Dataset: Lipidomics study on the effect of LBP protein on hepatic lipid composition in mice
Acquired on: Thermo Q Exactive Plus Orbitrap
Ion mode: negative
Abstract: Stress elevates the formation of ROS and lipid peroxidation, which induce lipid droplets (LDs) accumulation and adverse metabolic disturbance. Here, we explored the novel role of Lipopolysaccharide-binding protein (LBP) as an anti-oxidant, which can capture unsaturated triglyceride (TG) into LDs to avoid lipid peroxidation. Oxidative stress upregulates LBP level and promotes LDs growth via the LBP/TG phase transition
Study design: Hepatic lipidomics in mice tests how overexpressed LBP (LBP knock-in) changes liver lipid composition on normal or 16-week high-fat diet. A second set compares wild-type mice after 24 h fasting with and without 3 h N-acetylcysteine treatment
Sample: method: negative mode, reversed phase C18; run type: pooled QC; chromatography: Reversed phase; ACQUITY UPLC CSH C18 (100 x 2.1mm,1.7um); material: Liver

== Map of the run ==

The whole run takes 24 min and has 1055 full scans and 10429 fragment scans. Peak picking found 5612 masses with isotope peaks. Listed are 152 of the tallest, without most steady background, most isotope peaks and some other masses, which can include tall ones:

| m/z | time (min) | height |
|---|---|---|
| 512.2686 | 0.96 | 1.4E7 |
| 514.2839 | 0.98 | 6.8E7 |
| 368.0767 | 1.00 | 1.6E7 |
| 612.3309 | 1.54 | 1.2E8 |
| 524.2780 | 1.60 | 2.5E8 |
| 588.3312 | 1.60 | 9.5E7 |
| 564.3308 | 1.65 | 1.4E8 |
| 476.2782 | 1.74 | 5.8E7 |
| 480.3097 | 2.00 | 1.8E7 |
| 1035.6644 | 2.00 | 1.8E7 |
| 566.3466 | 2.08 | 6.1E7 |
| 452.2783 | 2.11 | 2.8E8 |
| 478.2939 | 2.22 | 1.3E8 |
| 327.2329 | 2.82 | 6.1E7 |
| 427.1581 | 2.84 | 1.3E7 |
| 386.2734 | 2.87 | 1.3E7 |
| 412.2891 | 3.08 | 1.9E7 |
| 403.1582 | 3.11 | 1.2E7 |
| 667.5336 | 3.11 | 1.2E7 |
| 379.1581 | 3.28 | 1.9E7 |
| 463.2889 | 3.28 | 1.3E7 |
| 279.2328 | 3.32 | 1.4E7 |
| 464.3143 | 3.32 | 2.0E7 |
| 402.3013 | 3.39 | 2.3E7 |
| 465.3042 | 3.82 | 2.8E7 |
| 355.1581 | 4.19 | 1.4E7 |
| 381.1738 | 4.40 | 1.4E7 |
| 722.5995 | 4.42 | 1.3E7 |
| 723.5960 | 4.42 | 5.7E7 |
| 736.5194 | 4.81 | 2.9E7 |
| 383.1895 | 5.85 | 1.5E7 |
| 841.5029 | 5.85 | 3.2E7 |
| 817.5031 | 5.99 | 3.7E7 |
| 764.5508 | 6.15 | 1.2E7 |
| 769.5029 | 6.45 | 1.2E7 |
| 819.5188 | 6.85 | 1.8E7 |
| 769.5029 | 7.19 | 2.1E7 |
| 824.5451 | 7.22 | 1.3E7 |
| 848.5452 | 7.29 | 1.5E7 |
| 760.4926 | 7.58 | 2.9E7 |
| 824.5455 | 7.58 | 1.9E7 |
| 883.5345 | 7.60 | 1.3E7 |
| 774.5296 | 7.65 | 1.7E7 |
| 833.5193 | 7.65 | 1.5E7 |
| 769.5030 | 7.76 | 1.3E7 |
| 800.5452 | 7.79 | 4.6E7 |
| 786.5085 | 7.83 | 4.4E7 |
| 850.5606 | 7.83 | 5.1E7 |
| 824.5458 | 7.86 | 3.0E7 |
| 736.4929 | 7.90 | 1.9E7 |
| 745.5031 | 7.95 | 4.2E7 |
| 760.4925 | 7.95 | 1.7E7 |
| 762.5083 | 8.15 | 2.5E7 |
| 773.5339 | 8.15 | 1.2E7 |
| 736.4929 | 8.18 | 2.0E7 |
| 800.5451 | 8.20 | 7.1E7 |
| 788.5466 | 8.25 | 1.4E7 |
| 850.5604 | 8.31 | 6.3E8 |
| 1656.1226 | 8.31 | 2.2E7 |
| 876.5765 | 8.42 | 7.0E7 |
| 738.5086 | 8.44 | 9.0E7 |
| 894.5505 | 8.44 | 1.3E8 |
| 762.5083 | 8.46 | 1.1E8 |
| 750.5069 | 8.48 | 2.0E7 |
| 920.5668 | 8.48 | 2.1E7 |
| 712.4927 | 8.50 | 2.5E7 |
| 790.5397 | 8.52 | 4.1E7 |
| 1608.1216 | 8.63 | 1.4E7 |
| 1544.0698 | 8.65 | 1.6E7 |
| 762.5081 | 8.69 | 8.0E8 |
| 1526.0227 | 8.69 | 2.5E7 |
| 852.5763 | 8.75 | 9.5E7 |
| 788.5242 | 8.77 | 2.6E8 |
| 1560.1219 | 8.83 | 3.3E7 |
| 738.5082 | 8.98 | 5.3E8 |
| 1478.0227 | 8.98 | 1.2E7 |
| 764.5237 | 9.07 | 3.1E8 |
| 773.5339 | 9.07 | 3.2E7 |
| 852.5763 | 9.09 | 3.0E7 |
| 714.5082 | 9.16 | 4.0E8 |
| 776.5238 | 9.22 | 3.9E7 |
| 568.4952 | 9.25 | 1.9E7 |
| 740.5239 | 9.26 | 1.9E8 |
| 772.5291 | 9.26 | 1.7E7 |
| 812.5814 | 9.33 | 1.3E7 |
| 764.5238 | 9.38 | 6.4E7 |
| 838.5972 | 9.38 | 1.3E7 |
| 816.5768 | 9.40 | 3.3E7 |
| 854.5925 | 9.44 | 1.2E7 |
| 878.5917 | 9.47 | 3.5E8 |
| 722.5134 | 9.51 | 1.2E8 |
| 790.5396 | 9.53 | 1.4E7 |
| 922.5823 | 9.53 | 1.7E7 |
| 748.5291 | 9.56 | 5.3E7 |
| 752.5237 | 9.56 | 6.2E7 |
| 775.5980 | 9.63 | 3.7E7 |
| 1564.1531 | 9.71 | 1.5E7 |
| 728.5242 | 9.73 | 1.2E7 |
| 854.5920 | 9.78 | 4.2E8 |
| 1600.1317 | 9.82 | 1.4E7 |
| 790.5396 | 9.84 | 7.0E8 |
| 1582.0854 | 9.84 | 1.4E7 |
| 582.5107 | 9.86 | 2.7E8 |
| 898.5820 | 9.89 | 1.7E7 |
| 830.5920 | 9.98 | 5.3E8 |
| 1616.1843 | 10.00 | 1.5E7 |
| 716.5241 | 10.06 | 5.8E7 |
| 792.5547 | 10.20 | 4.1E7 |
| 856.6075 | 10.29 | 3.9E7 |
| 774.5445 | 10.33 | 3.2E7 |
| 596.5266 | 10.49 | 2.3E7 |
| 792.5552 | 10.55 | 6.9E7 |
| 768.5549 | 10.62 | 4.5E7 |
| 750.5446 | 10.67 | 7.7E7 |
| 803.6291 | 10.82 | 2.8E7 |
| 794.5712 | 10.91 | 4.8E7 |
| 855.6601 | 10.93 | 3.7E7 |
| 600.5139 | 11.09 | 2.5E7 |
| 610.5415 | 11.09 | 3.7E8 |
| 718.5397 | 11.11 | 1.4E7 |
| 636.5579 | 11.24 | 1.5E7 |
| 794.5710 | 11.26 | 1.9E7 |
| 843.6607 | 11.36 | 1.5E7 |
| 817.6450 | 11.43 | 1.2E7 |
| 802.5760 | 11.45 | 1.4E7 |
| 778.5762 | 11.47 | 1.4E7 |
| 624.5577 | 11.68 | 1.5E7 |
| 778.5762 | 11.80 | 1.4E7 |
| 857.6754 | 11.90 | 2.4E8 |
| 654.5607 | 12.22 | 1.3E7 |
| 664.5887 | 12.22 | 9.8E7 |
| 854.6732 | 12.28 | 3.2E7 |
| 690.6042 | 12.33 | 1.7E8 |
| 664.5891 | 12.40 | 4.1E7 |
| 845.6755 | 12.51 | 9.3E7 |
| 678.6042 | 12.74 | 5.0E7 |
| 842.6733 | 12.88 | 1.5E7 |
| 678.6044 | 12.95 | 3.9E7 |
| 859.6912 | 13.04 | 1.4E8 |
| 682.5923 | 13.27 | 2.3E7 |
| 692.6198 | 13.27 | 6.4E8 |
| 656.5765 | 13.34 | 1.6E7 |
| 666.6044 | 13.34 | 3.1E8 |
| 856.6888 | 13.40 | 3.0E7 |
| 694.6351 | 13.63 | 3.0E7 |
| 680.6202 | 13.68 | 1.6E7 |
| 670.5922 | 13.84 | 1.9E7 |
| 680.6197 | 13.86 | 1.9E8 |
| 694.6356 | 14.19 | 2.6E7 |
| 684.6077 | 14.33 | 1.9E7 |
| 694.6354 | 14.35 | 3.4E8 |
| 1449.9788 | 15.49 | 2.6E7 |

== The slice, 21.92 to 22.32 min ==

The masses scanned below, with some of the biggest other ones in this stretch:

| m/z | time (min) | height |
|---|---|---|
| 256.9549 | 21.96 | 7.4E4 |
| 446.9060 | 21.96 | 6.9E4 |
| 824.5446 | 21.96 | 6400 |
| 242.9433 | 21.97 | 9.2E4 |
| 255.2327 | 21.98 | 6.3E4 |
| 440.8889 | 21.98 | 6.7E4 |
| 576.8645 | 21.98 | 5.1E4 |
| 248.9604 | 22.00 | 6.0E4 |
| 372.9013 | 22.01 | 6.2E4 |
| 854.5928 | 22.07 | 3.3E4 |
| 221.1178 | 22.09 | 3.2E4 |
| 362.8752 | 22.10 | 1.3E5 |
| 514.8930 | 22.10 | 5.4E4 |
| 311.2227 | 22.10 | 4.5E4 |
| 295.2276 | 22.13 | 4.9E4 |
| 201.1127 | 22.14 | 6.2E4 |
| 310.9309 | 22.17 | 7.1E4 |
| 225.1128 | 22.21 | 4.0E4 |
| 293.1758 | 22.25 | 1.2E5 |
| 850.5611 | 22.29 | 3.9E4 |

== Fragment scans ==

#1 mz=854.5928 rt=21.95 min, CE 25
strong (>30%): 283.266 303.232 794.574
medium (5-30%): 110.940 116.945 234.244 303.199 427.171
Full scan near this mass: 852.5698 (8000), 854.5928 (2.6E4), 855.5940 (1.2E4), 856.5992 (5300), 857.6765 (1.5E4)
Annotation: The ion is C47H85NO10P-. This scan alone may not settle the call.

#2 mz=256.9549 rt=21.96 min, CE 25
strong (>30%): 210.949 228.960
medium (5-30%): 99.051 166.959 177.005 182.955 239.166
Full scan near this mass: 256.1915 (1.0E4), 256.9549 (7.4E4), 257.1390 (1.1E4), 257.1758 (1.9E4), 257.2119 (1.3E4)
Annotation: Likely inorganic or metal-containing ion.

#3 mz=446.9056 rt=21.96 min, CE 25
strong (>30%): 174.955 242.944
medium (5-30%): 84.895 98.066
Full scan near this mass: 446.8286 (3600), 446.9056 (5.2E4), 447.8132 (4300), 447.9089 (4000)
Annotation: Likely inorganic or metal-containing ion.

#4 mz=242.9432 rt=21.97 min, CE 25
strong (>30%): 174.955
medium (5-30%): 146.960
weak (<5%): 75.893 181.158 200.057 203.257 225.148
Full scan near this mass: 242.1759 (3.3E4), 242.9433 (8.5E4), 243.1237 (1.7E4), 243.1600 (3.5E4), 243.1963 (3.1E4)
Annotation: Likely inorganic or metal-containing ion. This scan alone may not settle the call. The spectrum may be mixed.

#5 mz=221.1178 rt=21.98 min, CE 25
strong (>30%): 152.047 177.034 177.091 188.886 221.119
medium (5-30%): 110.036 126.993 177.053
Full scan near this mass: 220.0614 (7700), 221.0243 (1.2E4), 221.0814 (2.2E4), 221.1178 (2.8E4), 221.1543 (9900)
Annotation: Tentative composition C13H17O3-. This scan alone may not settle the call. The spectrum may be mixed.

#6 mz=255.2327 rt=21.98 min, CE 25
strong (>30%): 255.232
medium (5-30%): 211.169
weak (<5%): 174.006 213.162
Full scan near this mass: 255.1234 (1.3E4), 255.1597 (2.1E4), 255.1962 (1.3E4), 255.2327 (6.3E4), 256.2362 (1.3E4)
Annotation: Tentative composition C16H31O2-. This scan alone may not settle the call.

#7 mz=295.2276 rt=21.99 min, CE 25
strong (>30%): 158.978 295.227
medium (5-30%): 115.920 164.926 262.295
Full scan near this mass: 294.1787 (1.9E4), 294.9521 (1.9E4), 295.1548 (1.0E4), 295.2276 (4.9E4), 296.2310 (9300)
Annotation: Likely inorganic or metal-containing ion. This scan alone may not settle the call.

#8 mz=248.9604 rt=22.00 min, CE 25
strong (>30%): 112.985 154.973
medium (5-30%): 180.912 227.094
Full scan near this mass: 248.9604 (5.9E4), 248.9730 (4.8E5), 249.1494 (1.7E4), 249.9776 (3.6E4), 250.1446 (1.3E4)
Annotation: Likely inorganic or metal-containing ion. The spectrum may be mixed.

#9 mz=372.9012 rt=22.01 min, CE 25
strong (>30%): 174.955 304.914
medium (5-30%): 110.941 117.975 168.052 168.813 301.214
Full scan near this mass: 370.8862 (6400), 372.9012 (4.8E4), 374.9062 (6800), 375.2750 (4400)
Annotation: Likely inorganic or metal-containing ion. This scan alone may not settle the call.

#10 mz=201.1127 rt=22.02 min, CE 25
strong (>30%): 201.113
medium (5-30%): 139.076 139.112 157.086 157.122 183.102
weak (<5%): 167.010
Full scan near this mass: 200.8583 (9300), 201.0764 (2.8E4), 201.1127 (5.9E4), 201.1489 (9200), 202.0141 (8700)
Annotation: [M-H]- of C10H18O4; a weak lead is Sebacic acid, O=C(O)CCCCCCCCC(=O)O or something close to it.
Peak assignments:
- 139.076 C8H11O2- loss of C2H6O2
- 139.112 C9H15O- loss of CH2O3
- 183.102 C10H15O3- loss of H2O
- 201.113 C10H17O4- (precursor)
Ranked candidates for C10H18O4 [M-H]-:
- Sebacic acid, O=C(O)CCCCCCCCC(=O)O, p=0.34
- other, p=0.66

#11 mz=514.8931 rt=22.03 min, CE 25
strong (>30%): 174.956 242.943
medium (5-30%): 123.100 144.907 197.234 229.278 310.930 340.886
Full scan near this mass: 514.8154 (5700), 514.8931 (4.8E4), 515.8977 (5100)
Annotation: Likely inorganic or metal-containing ion.

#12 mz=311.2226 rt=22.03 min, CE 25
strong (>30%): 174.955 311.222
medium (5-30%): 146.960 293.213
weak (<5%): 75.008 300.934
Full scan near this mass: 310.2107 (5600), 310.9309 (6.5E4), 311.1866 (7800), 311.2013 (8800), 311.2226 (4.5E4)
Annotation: Tentative composition C18H31O4-. Much of the strong signal is not assigned to this ion. The spectrum may be mixed.

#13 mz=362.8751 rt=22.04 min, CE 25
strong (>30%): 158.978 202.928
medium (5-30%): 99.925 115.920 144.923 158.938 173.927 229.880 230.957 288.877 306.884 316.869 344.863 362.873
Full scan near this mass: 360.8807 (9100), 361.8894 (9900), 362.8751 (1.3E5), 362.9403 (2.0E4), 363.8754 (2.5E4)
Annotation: Likely inorganic or metal-containing ion.

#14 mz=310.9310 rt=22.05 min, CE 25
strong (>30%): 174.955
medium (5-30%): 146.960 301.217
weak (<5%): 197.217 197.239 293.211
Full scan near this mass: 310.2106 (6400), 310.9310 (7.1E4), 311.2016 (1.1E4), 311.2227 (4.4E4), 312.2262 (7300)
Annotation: Likely inorganic or metal-containing ion.

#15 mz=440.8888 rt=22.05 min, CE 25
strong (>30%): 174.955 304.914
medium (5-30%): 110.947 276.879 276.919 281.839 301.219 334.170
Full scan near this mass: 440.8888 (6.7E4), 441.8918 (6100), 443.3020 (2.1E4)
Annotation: Likely inorganic or metal-containing ion. This scan alone may not settle the call.

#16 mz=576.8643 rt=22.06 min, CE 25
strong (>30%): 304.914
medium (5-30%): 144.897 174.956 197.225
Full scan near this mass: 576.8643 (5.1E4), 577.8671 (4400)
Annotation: Likely inorganic or metal-containing ion. This scan alone may not settle the call.

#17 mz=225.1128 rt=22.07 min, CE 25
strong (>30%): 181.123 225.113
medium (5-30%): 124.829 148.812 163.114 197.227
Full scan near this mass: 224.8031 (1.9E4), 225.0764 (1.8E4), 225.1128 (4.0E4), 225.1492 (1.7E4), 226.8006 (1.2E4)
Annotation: Ion C12H17O4-, likely [M-H]- of C12H18O4; structure open. This scan alone may not settle the call. The spectrum may be mixed.
Peak assignments:
- 163.114 C11H15O- loss of CH2O3
- 181.123 C11H17O2- loss of CO2
- 225.113 C12H17O4- (precursor)

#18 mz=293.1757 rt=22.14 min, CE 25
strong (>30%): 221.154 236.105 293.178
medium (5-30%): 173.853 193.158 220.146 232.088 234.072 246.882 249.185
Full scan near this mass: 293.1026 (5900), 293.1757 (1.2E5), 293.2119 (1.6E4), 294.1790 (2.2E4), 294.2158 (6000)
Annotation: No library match. Formula candidates: C17H25O4-, score 0.88. Assuming C17H25O4-: fragments: 249.185 C16H25O2-, 221.154 C14H21O2-.

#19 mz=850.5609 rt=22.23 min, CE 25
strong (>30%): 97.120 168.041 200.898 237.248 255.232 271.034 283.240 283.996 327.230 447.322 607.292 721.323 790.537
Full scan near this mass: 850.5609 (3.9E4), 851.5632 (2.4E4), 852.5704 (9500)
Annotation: Ion C47H81NO10P-, likely [M+CH3COO]- of C45H78NO8P; structure open. Class: Glycerophospholipids.
Peak assignments:
- 255.232 C16H31O2-
- 283.996 C10H7NO7P-
- 327.230 C15H36O5P-
- 607.292 C31H46NO9P-•
- 790.537 C45H77NO8P- loss of C2H4O2

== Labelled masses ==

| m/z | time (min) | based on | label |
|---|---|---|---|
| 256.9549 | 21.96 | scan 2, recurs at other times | probably an inorganic or metal-containing ion (perhaps background, or a peak's tail) |
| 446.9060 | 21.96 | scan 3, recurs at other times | probably an inorganic or metal-containing ion (perhaps background, or a peak's tail) |
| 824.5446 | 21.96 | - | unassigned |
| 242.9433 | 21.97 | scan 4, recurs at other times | probably an inorganic or metal-containing ion (perhaps background, or a peak's tail) |
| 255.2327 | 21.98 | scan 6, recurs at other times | tentatively C16H31O2- (perhaps background, or a peak's tail) |
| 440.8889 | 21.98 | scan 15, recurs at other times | probably an inorganic or metal-containing ion (perhaps background, or a peak's tail) |
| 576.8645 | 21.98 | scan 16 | probably an inorganic or metal-containing ion |
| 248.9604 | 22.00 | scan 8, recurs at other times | probably an inorganic or metal-containing ion (perhaps background, or a peak's tail) |
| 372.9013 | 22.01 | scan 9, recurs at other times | probably an inorganic or metal-containing ion (perhaps background, or a peak's tail) |
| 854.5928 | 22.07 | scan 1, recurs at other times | probably C47H85NO10P- (perhaps background, or a peak's tail) |
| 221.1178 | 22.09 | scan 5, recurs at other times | tentatively C13H17O3- (the spectrum may be mixed) (perhaps background, or a peak's tail) |
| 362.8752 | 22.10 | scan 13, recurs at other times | probably an inorganic or metal-containing ion (perhaps background, or a peak's tail) |
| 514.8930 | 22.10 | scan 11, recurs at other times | probably an inorganic or metal-containing ion (perhaps background, or a peak's tail) |
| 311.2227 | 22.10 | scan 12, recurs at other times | tentatively C18H31O4- (the spectrum may be mixed) (perhaps background, or a peak's tail) |
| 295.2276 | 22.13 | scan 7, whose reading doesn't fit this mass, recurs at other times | unassigned (perhaps background, or a peak's tail) |
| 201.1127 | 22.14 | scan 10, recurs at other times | tentatively Sebacic acid or an isomer, C10H18O4 [M-H]- (perhaps background, or a peak's tail) |
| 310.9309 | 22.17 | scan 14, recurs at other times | probably an inorganic or metal-containing ion (perhaps background, or a peak's tail) |
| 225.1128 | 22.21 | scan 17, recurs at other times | probably C12H18O4 [M-H]- (the spectrum may be mixed) (perhaps background, or a peak's tail) |
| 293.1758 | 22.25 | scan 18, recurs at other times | unassigned (perhaps background, or a peak's tail) |
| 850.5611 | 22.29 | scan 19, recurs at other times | probably C45H78NO8P [M+CH3COO]- (perhaps background, or a peak's tail) |